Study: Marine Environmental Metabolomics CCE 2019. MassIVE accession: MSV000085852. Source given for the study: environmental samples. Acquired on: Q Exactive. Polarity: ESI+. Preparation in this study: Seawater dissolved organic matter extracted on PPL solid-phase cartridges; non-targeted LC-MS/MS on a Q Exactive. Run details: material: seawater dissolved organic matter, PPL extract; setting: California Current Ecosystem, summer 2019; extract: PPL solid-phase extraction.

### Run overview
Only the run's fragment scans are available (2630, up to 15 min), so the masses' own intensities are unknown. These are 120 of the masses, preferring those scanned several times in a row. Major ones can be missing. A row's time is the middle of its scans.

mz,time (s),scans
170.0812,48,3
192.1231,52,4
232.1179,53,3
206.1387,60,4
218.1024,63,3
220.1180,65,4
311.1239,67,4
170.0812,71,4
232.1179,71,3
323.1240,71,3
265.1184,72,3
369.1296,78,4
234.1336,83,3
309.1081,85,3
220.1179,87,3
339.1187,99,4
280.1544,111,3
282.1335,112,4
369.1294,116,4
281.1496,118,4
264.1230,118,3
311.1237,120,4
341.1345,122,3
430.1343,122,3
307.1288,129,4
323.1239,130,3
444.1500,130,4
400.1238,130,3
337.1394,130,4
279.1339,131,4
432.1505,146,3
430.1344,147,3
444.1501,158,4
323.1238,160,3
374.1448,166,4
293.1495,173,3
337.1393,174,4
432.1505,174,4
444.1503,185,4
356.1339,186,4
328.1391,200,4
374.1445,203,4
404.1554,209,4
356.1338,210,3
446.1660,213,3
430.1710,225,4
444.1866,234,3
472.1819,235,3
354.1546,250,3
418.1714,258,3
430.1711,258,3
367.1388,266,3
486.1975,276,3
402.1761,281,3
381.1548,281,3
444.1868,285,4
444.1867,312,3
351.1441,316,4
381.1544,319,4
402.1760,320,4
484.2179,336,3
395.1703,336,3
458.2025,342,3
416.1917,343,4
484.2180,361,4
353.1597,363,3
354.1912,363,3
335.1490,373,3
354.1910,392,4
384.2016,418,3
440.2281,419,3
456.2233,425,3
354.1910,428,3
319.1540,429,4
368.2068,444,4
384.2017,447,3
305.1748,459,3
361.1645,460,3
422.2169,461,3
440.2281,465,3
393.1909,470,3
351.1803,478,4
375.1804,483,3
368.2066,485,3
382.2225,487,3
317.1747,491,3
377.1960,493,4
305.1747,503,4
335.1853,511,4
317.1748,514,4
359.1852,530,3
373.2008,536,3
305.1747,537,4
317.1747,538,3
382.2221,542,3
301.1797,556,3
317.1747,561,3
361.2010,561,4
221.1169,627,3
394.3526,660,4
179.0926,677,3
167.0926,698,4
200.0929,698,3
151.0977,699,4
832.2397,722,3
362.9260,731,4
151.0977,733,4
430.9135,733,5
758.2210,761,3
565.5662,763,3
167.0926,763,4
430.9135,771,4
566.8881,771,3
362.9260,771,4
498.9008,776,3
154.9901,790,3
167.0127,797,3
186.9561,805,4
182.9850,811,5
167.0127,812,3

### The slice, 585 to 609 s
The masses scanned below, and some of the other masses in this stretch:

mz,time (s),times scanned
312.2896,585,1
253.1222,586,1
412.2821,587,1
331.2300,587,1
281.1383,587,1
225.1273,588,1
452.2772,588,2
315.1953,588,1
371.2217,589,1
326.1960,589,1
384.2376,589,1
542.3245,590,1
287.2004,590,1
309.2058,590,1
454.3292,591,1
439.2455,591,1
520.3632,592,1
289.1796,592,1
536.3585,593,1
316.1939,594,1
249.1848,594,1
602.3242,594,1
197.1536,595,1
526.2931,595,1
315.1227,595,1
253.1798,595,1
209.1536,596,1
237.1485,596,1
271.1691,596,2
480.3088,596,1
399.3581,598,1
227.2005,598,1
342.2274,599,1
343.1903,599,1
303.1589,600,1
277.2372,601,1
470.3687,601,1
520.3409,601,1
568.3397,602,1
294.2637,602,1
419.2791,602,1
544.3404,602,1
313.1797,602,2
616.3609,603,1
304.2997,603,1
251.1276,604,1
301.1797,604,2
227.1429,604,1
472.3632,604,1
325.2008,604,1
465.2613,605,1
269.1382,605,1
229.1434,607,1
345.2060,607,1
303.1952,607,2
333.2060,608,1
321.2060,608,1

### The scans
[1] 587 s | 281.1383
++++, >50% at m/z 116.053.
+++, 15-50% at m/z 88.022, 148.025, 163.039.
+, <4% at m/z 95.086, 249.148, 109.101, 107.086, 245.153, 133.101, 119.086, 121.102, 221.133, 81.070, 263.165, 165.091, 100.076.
C15H21O5+; most likely C15H20O5 as [M+H]+. No structure assigned. Much of the strong signal is not assigned to this ion.

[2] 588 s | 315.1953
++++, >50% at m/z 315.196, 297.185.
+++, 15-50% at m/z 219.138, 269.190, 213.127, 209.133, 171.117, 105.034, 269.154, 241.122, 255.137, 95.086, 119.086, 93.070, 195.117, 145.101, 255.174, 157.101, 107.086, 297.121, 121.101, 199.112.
Composition C20H27O3+; not identified further. (p = 1.00)

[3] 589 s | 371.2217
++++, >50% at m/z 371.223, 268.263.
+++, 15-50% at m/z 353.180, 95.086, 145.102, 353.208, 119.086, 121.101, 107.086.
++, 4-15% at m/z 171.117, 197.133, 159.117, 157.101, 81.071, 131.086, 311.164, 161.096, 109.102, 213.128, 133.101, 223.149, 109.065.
Composition C23H31O4+; not identified further. (p = 1.00)

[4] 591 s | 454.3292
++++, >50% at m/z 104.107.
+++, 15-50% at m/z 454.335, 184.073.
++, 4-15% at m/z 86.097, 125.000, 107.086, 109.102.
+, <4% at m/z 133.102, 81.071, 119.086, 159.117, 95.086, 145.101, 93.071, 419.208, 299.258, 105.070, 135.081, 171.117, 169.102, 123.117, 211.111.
Probably LPC O-14:0, C22H48NO6P, as [M+H]+. (p = 0.71)

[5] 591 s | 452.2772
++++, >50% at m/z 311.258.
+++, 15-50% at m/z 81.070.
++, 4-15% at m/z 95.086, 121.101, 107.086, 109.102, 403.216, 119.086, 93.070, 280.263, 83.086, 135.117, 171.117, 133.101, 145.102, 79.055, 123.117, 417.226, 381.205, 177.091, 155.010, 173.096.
Lipid: LPE 16:1 (C21H42NO7P, [M+H]+). Double-bond position and branching are not determined.

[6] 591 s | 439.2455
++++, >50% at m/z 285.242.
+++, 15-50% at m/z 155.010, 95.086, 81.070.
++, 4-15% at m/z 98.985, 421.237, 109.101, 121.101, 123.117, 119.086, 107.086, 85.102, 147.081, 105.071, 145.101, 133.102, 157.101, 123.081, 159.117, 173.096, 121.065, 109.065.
Probably LPG 14:0, C20H41O9P, as [M+H-H2O]+. (p = 0.70)

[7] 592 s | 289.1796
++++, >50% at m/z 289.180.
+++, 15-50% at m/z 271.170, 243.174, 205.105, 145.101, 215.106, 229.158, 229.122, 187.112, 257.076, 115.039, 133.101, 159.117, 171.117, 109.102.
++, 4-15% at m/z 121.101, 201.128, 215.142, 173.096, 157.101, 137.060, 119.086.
Composition C18H25O3+; not identified further. (p = 0.98)

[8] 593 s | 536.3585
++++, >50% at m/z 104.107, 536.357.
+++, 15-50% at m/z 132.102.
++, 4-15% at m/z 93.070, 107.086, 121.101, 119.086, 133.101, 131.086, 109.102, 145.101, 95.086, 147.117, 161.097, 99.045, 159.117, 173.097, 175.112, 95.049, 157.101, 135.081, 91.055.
Likely LDGCC 20:5, CCC=CCC=CCC=CCC=CCC=CCCCC(=O)OCC(O)COC(OCC[N+](C)(C)C)C(=O)[O-] or a close isomer (C30H49NO7, [M+H]+). (p = 0.74).
Structure candidates for C30H49NO7 [M+H]+, most likely first:
- LDGCC 20:5, CCC=CCC=CCC=CCC=CCC=CCCCC(=O)OCC(O)COC(OCC[N+](C)(C)C)C(=O)[O-] (0.23)
- not listed (0.77)

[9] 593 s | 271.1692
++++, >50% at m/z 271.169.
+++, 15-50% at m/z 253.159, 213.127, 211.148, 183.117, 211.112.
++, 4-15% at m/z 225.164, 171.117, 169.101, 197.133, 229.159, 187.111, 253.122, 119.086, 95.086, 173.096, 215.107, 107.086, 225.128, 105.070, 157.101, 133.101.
Composition C18H23O2+; not identified further. (p = 1.00)

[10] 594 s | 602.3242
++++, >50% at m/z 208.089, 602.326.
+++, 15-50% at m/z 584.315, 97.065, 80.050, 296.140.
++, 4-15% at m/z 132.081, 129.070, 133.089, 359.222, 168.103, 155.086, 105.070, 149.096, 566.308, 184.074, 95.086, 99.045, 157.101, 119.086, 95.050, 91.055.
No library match. Tentative formulas, best first: C35H44N3O6+ 0.09. Precursor loses H2O to 584.315. Small ions: 155.086 C12H11+, 132.081 C9H10N+, 129.070 C10H9+, 97.065 C6H9O+, 80.050 C5H6N+.

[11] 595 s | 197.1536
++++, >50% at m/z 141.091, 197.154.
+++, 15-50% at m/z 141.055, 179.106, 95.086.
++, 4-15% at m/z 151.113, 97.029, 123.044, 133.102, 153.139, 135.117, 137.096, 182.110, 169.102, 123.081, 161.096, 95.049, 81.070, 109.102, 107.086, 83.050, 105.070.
C12H21O2+; most likely C12H20O2 as [M+H]+. No structure assigned. (p = 0.89)

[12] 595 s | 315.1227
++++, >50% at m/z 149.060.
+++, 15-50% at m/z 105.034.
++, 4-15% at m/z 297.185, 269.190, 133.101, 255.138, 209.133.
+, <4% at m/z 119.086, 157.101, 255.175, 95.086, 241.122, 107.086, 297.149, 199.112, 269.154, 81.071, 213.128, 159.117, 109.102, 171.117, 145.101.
Likely Diethylene glycol dibenzoate, O=C(OCCOCCOC(=O)c1ccccc1)c1ccccc1 or a close isomer (C18H18O5, [M+H]+). (p = 0.78).
Structure candidates for C18H18O5 [M+H]+, most likely first:
- Diethylene glycol dibenzoate, O=C(OCCOCCOC(=O)c1ccccc1)c1ccccc1 (0.30)
- not listed (0.70)

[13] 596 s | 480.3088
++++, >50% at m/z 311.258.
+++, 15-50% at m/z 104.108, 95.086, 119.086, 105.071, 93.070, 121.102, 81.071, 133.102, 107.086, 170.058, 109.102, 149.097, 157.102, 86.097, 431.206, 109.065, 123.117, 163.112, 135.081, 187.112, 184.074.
C23H47NO7P+; most likely C23H46NO7P as [M+H]+. No structure assigned. (p = 0.85). Class: Glycerophospholipids.
Structure candidates for C23H46NO7P [M+H]+, most likely first:
- CCCCCCC=CCCCCCCCC(=O)OCC(O)COP(=O)(O)OCCN(C)C (in silico) (0.13)
- not listed (0.87)

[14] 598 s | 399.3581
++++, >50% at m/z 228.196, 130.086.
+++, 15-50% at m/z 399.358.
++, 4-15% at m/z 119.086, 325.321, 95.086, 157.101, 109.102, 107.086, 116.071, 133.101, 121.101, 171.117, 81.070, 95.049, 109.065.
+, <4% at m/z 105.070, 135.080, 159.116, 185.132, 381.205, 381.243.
C23H47N2O3+; most likely C23H46N2O3 as [M+H]+. No structure assigned. (p = 0.89)

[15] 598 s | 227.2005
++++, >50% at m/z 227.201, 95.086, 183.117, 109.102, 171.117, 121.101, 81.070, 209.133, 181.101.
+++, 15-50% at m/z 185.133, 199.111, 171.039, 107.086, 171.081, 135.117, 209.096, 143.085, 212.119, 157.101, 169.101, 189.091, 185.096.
Composition C14H27O2+; not identified further.

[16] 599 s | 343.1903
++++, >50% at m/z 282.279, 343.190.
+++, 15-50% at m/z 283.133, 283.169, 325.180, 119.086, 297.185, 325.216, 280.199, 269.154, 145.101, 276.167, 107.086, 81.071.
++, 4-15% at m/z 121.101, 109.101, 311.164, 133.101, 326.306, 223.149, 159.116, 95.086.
Composition C21H27O4+; not identified further. (p = 0.99)

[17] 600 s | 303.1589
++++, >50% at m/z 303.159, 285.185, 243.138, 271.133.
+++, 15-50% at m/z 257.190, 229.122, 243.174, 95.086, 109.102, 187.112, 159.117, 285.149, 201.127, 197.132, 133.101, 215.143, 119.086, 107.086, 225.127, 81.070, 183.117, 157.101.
Composition C18H23O4+; not identified further. (p = 0.99)

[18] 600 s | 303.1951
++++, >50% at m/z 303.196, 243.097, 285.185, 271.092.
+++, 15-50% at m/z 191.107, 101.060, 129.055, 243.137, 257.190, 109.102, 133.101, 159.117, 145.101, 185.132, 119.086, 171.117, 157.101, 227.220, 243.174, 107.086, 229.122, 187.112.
Composition C19H27O3+; not identified further. (p = 0.98)

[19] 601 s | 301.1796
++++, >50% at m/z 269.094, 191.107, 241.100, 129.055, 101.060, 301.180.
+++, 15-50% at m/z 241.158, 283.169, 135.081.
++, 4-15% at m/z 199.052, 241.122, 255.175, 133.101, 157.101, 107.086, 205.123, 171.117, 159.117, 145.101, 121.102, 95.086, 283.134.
Composition C19H25O3+; not identified further. (p = 0.96)

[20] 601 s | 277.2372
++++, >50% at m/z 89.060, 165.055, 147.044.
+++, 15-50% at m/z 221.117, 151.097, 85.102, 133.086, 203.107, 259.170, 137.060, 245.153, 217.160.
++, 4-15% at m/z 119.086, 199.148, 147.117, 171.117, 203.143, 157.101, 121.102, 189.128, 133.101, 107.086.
[M+H]+ of C15H32O4; best candidate, uncertain: 2-[2-(2-nonoxyethoxy)ethoxy]ethanol, CCCCCCCCCOCCOCCOCCO.

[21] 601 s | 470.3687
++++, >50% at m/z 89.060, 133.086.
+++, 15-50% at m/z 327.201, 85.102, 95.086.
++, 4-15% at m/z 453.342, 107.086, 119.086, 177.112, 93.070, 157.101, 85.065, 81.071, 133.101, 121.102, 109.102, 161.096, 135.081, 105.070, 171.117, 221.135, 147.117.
[M+NH4]+ of C23H48O8; a weak lead is CCCCCCCCCOCCOCCOCCOCCOCCOCCOCCO or something close to it. (p = 0.50).
Structure candidates for C23H48O8 [M+NH4]+, most likely first:
- CCCCCCCCCOCCOCCOCCOCCOCCOCCOCCO (0.22)
- not listed (0.78)

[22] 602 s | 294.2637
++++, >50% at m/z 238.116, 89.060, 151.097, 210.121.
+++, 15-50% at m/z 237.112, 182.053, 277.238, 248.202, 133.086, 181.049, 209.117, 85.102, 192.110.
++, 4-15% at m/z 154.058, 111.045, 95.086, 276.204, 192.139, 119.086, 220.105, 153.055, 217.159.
Appears at about the same time as scan 20, and together they fit one molecule, C15H32O4, as [M+H]+ there and [M+NH4]+ here. The ion is then C15H36NO4+.

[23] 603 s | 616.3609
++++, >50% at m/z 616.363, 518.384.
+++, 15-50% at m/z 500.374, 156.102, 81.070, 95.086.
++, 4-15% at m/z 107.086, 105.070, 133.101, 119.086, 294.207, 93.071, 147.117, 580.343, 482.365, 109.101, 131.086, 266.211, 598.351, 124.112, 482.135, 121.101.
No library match. Tentative formulas, best first: C31H55NO9P+ 0.84. The first would be C31H54NO9P as [M+H]+. Precursor loses H2O to 598.351, 2 H2O to 580.343, H3PO4 to 518.384. Small ions: 156.102 C8H14NO2+, 107.086 C8H11+, 105.070 C8H9+, 95.086 C7H11+, 81.070 C6H9+.

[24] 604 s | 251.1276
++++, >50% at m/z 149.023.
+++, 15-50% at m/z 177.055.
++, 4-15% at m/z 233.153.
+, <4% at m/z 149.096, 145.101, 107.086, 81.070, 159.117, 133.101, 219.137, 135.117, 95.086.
C14H19O4+; most likely C14H18O4 as [M+H]+. No structure assigned. (p = 0.97) Class: Benzene and substituted derivatives.

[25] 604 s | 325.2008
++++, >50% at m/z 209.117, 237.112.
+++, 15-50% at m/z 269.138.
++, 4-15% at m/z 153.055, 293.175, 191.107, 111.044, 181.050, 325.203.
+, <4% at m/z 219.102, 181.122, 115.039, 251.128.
C18H29O5+; most likely C18H28O5 as [M+H]+. No structure assigned. (p = 0.84)

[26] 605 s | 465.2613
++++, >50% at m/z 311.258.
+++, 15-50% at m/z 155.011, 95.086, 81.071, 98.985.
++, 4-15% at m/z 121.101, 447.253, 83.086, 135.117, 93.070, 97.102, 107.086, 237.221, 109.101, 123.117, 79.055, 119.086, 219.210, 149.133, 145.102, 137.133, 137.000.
Best ion formula, uncertain: C22H42O8P+. (p = 0.81)

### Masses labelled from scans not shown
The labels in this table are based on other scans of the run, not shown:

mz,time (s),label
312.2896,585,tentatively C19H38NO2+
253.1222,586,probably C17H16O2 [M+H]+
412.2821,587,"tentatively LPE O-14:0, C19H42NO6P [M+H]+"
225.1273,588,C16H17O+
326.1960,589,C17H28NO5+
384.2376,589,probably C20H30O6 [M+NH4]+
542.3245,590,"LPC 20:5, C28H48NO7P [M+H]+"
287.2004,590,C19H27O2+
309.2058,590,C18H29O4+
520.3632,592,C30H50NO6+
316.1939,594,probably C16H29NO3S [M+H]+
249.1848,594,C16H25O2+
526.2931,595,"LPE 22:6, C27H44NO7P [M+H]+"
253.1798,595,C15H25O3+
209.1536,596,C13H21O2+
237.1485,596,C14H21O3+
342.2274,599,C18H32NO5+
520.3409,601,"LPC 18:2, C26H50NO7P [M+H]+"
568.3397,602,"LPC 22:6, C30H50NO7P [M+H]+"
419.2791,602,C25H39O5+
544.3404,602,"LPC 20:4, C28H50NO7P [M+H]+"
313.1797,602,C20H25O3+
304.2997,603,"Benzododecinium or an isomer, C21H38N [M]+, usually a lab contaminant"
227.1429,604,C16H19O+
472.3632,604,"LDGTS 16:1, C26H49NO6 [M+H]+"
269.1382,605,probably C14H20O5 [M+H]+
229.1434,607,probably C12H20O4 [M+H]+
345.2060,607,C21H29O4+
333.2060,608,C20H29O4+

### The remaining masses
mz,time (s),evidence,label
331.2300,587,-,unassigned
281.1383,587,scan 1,probably C15H20O5 [M+H]+ (the spectrum may be mixed)
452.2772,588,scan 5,"LPE 16:1, C21H42NO7P [M+H]+"
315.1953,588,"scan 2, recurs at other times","C20H27O3+ (perhaps background, or a peak's tail)"
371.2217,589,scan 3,C23H31O4+
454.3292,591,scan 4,"likely LPC O-14:0, C22H48NO6P [M+H]+"
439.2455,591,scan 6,"likely LPG 14:0, C20H41O9P [M+H-H2O]+"
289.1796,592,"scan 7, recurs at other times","C18H25O3+ (perhaps background, or a peak's tail)"
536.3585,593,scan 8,"likely LDGCC 20:5 or an isomer, C30H49NO7 [M+H]+"
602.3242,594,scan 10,unassigned
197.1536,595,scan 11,probably C12H20O2 [M+H]+
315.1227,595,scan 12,"likely Diethylene glycol dibenzoate or an isomer, C18H18O5 [M+H]+, usually a lab contaminant"
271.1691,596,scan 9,C18H23O2+
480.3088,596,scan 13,probably C23H46NO7P [M+H]+
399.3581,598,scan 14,probably C23H46N2O3 [M+H]+
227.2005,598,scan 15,probably C14H27O2+
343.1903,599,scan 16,C21H27O4+
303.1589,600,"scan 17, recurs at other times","C18H23O4+ (perhaps background, or a peak's tail)"
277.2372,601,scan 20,"tentatively 2-[2-(2-nonoxyethoxy)ethoxy]ethanol, C15H32O4 [M+H]+, usually a lab contaminant"
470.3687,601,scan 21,"tentatively CCCCCCCCCOCCOCCOCCOCCOCCOCCOCCO or an isomer, C23H48O8 [M+NH4]+, usually a lab contaminant"
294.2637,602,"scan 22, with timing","probably [M+NH4]+ of the molecule that gives 277.2372 (tentatively 2-[2-(2-nonoxyethoxy)ethoxy]ethanol), usually a lab contaminant"
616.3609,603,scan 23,unassigned
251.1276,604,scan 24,probably C14H18O4 [M+H]+
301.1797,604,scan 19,C19H25O3+
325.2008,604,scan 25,probably C18H28O5 [M+H]+
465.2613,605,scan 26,tentatively C22H42O8P+
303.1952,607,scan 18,C19H27O3+
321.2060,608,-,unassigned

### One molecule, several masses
- At 601 s, 2 masses probably come from one molecule, tentatively 2-[2-(2-nonoxyethoxy)ethoxy]ethanol (C15H32O4), usually a lab contaminant: 277.2372 [M+H]+ and 294.2637 [M+NH4]+.